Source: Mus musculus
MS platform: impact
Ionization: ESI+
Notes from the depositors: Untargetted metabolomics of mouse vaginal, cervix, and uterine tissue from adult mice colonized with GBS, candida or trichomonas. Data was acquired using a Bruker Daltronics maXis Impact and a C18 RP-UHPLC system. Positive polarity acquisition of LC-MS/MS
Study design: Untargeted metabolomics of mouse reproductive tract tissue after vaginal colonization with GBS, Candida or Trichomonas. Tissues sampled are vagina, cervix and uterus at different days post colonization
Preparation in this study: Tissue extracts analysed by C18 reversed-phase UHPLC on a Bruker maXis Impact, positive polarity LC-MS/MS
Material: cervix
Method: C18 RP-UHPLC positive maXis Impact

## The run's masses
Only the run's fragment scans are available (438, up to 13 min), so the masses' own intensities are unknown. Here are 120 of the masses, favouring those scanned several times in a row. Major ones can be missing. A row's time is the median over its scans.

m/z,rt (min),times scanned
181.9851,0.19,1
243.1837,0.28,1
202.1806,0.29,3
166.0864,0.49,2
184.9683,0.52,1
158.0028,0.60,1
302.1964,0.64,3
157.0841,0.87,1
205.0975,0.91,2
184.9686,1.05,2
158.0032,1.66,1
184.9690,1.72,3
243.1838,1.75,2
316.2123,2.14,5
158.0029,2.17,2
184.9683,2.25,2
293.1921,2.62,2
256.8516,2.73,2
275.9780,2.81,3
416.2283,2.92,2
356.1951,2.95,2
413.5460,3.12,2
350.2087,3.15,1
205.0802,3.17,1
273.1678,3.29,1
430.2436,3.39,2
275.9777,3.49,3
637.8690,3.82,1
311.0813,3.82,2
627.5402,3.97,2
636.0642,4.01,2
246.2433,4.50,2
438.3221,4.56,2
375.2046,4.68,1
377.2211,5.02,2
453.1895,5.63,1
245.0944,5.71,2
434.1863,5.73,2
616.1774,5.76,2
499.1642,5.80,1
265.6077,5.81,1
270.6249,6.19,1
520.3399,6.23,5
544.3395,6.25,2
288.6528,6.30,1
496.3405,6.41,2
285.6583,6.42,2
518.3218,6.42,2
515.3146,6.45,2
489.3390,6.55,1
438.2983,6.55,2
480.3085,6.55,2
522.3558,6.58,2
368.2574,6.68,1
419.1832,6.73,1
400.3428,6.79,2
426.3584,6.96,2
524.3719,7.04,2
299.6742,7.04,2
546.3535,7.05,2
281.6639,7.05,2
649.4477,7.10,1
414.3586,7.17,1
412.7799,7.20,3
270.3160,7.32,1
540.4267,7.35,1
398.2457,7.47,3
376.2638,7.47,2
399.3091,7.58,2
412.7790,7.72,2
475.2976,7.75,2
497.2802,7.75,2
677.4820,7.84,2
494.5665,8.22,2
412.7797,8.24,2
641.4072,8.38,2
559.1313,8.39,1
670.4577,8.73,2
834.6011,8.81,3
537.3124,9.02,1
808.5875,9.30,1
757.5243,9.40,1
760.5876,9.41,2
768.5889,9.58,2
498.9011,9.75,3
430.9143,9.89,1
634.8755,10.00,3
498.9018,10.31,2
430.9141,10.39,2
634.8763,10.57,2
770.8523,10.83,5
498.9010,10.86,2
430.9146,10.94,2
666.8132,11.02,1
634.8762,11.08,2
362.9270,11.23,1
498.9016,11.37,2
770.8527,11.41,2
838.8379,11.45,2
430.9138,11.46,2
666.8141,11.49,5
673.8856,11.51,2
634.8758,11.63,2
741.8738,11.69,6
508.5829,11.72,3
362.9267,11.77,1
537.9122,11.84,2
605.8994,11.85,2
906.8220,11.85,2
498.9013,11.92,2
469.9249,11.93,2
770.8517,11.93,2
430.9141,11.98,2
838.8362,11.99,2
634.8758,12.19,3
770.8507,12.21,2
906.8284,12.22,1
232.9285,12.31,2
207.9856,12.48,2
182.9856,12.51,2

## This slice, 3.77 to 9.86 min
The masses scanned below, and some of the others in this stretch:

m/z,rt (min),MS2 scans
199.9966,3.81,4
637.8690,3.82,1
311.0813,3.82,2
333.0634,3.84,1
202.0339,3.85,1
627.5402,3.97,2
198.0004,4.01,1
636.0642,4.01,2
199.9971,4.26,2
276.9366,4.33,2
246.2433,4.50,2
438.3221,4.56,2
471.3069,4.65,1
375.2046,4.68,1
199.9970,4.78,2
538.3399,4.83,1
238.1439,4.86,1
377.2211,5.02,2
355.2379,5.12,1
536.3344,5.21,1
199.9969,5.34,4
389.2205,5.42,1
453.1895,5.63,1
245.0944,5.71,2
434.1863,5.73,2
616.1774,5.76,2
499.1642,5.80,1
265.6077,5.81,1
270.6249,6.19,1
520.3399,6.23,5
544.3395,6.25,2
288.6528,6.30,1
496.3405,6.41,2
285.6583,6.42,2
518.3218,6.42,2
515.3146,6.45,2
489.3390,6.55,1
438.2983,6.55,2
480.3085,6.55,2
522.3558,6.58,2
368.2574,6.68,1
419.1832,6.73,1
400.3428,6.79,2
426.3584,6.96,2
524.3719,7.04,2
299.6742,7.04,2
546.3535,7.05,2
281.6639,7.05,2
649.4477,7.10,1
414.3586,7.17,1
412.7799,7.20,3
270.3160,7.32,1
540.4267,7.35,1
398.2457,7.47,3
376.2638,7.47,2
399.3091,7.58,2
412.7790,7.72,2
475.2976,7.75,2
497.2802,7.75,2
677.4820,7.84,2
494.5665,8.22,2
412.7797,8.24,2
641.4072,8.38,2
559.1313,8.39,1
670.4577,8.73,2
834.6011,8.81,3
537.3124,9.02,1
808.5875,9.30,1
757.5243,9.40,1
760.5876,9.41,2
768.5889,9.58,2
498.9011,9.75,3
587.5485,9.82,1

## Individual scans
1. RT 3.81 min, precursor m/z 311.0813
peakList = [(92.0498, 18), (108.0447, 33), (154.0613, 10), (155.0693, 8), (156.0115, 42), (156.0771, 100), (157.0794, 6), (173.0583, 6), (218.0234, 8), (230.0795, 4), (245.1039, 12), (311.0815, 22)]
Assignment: [M+H]+ of C12H14N4O4S, probably Sulfadimethoxine, COc1cc(NS(=O)(=O)c2ccc(N)cc2)nc(OC)n1. Likely class: Benzene and substituted derivatives.
Peak formulas, by exact mass: 92.0498 C6H6N+ (piece *c1ccc(N)cc1); 108.0447 C6H6NO+; 154.0613 C6H8N3O2+ (piece *Nc1cc(OC)nc(OC)n1); 156.0115 C6H6NO2S+ (piece *S(=O)(=O)c1ccc(N)cc1); 156.0771 C6H10N3O2+ (piece *Nc1cc(OC)nc(OC)n1); 218.0234 C6H8N3O4S+ (piece *S(=O)(=O)Nc1cc(OC)nc(OC)n1); 245.1039 C12H13N4O2+ loss of H2O2S; 311.0815 precursor
Chance of each structure for C12H14N4O4S [M+H]+: Sulfadimethoxine, COc1cc(NS(=O)(=O)c2ccc(N)cc2)nc(OC)n1, p=0.79; sulphamoprine, COc1cc(OC)nc(NS(=O)(=O)c2ccc(N)cc2)n1, p=0.09; Sulfadoxine, COc1ncnc(NS(=O)(=O)c2ccc(N)cc2)c1OC, p=0.05; none of these, p=0.07

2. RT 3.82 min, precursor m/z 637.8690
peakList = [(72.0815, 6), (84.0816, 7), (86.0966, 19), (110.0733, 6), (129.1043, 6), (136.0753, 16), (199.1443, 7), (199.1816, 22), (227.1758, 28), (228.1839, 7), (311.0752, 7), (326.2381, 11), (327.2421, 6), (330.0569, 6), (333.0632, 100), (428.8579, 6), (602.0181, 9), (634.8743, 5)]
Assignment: No confident formula. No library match.

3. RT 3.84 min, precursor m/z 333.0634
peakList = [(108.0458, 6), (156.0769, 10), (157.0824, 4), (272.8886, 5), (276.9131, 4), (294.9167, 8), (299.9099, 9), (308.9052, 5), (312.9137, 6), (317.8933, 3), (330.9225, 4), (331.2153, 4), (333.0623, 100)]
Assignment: Elutes with scan 1, and together they fit one molecule, C12H14N4O4S, as [M+H]+ there and [M+Na]+ here. That would make the ion C12H14N4NaO4S+.

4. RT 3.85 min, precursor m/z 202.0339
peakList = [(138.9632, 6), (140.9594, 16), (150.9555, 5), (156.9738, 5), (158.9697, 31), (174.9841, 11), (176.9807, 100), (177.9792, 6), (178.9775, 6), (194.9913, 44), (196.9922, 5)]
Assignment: Reads as inorganic or metal-containing ion.

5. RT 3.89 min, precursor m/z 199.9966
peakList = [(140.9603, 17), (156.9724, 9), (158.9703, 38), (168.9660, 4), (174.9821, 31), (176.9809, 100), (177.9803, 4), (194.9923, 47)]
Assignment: Reads as inorganic or metal-containing ion.

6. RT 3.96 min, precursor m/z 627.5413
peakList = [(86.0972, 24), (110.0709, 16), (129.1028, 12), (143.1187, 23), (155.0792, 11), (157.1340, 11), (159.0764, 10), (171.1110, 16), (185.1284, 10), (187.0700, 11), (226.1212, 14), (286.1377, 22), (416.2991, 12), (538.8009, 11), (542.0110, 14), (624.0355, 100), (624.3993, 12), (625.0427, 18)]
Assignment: No confident formula. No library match.

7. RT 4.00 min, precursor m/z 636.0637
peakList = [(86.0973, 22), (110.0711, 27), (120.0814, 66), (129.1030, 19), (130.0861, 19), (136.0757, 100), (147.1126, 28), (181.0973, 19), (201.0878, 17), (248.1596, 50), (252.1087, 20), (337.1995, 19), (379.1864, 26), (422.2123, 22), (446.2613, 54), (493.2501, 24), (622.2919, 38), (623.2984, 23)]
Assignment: No confident formula. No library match.

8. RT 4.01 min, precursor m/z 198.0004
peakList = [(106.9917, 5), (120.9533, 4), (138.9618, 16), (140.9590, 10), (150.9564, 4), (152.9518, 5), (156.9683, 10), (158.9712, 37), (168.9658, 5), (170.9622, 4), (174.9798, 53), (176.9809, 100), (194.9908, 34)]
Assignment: Reads as inorganic or metal-containing ion.

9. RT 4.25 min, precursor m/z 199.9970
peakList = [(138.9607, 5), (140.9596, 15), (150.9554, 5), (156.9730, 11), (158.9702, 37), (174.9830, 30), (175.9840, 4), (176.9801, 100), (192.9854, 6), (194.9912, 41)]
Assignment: Reads as inorganic or metal-containing ion.

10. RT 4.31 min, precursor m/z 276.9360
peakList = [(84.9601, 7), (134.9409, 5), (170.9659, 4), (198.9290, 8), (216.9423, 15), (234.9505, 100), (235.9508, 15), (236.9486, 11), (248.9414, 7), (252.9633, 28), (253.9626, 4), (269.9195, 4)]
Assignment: Reads as inorganic or metal-containing ion.

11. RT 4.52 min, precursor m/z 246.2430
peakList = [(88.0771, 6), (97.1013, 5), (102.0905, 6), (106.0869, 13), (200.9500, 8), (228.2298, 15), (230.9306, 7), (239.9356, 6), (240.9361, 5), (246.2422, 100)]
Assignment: The ion is C14H32NO2+. A better scan would help confirm this.

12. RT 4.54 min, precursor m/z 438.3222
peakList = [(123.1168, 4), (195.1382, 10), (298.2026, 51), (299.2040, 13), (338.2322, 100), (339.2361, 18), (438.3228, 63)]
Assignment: Formula candidates: C25H44NO5+ 0.77. If C25H44NO5+: assigned product ions: 338.2322 C19H32NO4+, 298.2026 C16H28NO4+, 195.1382 C12H19O2+, 123.1168 C9H15+. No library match.

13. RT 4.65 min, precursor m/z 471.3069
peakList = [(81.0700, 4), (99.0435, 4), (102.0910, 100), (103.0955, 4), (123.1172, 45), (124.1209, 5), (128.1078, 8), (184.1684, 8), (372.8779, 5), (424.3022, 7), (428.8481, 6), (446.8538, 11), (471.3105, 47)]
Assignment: Ion C24H43N2O7+, likely [M+H]+ of C24H42N2O7; structure open.
Peak formulas, by exact mass: 81.0700 C6H9+; 99.0435 C5H7O2+; 102.0910 C5H12NO+; 123.1172 C9H15+; 128.1078 C7H14NO+; 471.3105 precursor

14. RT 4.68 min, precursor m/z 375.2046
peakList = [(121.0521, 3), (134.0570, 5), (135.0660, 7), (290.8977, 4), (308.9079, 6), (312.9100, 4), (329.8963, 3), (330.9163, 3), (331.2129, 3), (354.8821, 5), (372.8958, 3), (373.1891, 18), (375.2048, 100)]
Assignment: The ion is C22H28N2NaO2+. This ion alone may not settle the call.

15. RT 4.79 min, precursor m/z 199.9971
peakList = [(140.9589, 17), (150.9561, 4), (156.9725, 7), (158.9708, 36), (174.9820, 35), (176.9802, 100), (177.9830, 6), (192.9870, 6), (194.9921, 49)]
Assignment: Reads as inorganic or metal-containing ion.

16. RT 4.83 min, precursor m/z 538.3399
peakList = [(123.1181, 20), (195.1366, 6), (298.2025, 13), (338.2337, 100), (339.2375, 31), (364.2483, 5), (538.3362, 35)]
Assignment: Formula candidates: C29H48NO8+ 0.12. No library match.

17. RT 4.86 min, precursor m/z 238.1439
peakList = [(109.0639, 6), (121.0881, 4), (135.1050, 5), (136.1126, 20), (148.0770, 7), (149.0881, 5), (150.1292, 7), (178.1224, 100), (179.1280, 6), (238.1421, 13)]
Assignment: Ion C13H20NO3+, likely [M+H]+ of C13H19NO3; structure open.
Peak formulas, by exact mass: 136.1126 C9H14N+; 178.1224 C11H16NO+ loss of C2H4O2; 238.1421 precursor

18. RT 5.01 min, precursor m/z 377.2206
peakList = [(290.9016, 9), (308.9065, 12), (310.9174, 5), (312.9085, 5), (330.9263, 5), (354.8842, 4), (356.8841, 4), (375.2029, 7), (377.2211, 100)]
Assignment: Tentative composition C22H30N2NaO2+. A better scan would help confirm this.

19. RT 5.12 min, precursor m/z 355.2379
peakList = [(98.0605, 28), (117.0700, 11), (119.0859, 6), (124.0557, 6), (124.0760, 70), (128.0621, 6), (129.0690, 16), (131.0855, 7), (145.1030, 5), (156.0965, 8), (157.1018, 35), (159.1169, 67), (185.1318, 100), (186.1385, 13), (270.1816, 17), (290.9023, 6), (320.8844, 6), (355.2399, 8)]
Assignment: Tentative composition C22H31N2O2+.
Peak formulas, by exact mass: 98.0605 C5H8NO+; 117.0700 C9H9+; 119.0859 C9H11+; 124.0760 C7H10NO+; 131.0855 C10H11+; 157.1018 C12H13+; 159.1169 C12H15+; 185.1318 C14H17+; 355.2399 precursor

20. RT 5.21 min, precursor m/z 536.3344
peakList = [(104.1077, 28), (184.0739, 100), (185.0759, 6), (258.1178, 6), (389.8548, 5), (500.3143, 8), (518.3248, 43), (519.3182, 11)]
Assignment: Ion C26H51NO8P+, likely [M+H]+ of C26H50NO8P; structure open. Likely class: Glycerophospholipids.
Peak formulas, by exact mass: 104.1077 C5H14NO+; 184.0739 C5H15NO4P+; 500.3143 C26H47NO6P+ loss of 2 H2O; 518.3248 C26H49NO7P+ loss of H2O

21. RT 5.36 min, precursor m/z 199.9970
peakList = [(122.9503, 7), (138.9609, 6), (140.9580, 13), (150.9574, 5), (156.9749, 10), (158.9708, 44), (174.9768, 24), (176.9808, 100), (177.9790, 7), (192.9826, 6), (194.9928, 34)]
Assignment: Reads as inorganic or metal-containing ion.

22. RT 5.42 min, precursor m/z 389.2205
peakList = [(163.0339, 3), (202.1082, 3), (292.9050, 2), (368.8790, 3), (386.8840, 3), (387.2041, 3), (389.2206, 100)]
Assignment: Tentative composition C23H30N2NaO2+. A better scan would help confirm this.

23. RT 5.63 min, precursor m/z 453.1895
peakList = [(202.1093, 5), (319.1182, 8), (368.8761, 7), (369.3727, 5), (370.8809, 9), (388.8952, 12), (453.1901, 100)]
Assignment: Tentative composition C24H30NaO7+. A better scan would help confirm this.

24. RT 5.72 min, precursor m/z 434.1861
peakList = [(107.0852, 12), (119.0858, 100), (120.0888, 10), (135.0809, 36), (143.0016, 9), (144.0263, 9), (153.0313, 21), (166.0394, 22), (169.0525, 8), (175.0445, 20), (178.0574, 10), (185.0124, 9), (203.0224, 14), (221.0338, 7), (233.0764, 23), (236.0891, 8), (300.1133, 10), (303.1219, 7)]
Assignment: No confident formula. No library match.

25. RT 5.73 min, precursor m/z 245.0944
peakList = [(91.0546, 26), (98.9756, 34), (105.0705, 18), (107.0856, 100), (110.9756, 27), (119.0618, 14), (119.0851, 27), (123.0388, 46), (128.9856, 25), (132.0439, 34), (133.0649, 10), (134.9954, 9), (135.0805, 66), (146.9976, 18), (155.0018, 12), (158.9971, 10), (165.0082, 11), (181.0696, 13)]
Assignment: No confident formula. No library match.

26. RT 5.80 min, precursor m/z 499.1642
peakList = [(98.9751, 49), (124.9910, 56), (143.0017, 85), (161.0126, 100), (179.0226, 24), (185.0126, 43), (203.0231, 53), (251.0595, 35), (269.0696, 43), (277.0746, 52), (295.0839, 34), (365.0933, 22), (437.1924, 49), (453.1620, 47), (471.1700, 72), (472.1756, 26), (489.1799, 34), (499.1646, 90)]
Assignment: Reads as metal adduct ion.

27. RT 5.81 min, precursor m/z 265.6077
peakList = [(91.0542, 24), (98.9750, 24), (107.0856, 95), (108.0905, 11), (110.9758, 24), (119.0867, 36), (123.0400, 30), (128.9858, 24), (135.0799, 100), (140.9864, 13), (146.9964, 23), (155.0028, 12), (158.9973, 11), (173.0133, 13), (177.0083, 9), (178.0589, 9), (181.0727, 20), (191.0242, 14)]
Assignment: No confident formula. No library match.

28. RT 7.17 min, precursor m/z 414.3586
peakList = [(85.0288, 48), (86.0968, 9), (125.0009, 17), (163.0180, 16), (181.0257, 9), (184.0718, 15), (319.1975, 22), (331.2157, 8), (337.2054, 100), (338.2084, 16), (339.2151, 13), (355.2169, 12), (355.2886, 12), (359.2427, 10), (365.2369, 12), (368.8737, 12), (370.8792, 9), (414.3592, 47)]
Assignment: The ion is C24H48NO4+. A better scan would help confirm this. Much of the strong signal is not assigned to this ion.

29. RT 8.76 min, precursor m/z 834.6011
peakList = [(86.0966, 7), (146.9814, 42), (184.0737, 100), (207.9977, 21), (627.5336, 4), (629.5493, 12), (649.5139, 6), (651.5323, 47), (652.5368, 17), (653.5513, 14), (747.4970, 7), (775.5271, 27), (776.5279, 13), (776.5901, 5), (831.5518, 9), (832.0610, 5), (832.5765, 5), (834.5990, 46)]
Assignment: Ion C48H85NO8P+, likely [M+H]+ of C48H84NO8P; structure open. Likely class: Glycerophospholipids. A better scan would help confirm this.
Peak formulas, by exact mass: 86.0966 C5H12N+; 184.0737 C5H15NO4P+; 627.5336 C41H71O4+; 629.5493 C41H73O4+; 651.5323 C36H76O7P+; 747.4970 C43H72O8P+ loss of C5H13N; 775.5271 C45H76O8P+ loss of C3H9N; 834.5990 precursor

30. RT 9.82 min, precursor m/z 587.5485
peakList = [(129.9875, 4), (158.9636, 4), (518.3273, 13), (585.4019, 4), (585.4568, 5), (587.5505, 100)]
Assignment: Reads as inorganic or metal-containing ion. A better scan would help confirm this.

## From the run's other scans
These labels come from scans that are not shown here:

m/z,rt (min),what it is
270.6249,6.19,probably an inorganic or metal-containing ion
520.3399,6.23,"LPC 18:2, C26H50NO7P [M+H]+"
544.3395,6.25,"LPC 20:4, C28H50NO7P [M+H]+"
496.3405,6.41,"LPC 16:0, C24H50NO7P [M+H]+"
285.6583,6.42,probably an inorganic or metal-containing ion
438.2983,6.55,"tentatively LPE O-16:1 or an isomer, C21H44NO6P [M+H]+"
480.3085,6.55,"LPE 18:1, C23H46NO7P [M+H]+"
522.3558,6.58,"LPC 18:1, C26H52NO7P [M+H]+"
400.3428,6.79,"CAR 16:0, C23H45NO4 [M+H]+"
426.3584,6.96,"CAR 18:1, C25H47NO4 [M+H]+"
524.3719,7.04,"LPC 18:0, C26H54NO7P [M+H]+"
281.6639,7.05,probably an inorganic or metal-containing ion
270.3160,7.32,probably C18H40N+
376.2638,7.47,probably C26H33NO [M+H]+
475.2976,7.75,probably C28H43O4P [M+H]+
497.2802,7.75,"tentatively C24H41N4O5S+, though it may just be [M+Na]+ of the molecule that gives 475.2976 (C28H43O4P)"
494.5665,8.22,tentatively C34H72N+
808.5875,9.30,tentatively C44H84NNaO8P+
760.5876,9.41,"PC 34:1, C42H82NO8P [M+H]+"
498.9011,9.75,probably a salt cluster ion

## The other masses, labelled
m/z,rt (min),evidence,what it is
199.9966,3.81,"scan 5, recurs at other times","probably an inorganic or metal-containing ion (perhaps background, or a peak's tail)"
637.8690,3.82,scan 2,unlabelled
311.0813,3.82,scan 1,"likely Sulfadimethoxine, C12H14N4O4S [M+H]+, often an added standard"
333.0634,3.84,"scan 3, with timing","probably [M+Na]+ of the molecule that gives 311.0813 (likely Sulfadimethoxine), often an added standard"
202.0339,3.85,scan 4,probably an inorganic or metal-containing ion
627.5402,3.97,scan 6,unlabelled
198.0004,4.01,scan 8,probably an inorganic or metal-containing ion
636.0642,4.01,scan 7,unlabelled
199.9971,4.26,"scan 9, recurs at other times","probably an inorganic or metal-containing ion (perhaps background, or a peak's tail)"
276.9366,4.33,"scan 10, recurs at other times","probably an inorganic or metal-containing ion (perhaps background, or a peak's tail)"
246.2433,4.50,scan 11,probably C14H32NO2+
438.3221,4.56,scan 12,unlabelled
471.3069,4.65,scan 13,probably C24H42N2O7 [M+H]+
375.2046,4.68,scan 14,probably C22H28N2NaO2+
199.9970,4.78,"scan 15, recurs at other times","probably an inorganic or metal-containing ion (perhaps background, or a peak's tail)"
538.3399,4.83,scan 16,unlabelled
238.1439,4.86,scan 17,probably C13H19NO3 [M+H]+
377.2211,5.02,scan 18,tentatively C22H30N2NaO2+
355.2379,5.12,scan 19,tentatively C22H31N2O2+
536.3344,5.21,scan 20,probably C26H50NO8P [M+H]+
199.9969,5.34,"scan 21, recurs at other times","probably an inorganic or metal-containing ion (perhaps background, or a peak's tail)"
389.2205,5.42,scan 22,tentatively C23H30N2NaO2+
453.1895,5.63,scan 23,tentatively C24H30NaO7+
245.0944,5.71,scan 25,unlabelled
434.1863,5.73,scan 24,unlabelled
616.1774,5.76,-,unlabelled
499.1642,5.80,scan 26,probably a metal adduct ion
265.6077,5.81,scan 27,unlabelled
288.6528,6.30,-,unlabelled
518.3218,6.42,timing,probably [M+Na]+ of the molecule that gives 496.3405 (LPC 16:0)
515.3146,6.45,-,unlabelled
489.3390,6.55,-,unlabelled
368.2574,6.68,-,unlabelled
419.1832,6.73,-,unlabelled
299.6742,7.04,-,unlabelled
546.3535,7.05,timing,probably [M+Na]+ of the molecule that gives 524.3719 (LPC 18:0)
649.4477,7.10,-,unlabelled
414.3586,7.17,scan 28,probably C24H48NO4+ (the spectrum may be mixed)
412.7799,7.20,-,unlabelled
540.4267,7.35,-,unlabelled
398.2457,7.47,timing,probably [M+Na]+ of the molecule that gives 376.2638 (C26H33NO)
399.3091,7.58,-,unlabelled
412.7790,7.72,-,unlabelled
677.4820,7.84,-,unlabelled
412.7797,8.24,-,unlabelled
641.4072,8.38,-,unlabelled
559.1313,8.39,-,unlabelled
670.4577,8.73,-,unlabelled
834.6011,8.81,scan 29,probably C48H84NO8P [M+H]+
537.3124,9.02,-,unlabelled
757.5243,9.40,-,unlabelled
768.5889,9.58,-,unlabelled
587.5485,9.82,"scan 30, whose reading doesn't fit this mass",unlabelled

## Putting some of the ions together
- At 3.82 min, 2 masses probably come from one molecule, likely Sulfadimethoxine (C12H14N4O4S), often an added standard: 311.0813 [M+H]+ and 333.0634 [M+Na]+.
- At 6.41 min, 2 masses probably come from one molecule, LPC 16:0 (C24H50NO7P): 496.3405 [M+H]+ and 518.3218 [M+Na]+.
- At 7.04 min, 2 masses probably come from one molecule, LPC 18:0 (C26H54NO7P): 524.3719 [M+H]+ and 546.3535 [M+Na]+.
- At 7.47 min, 2 masses probably come from one molecule, C26H33NO: 376.2638 [M+H]+ and 398.2457 [M+Na]+.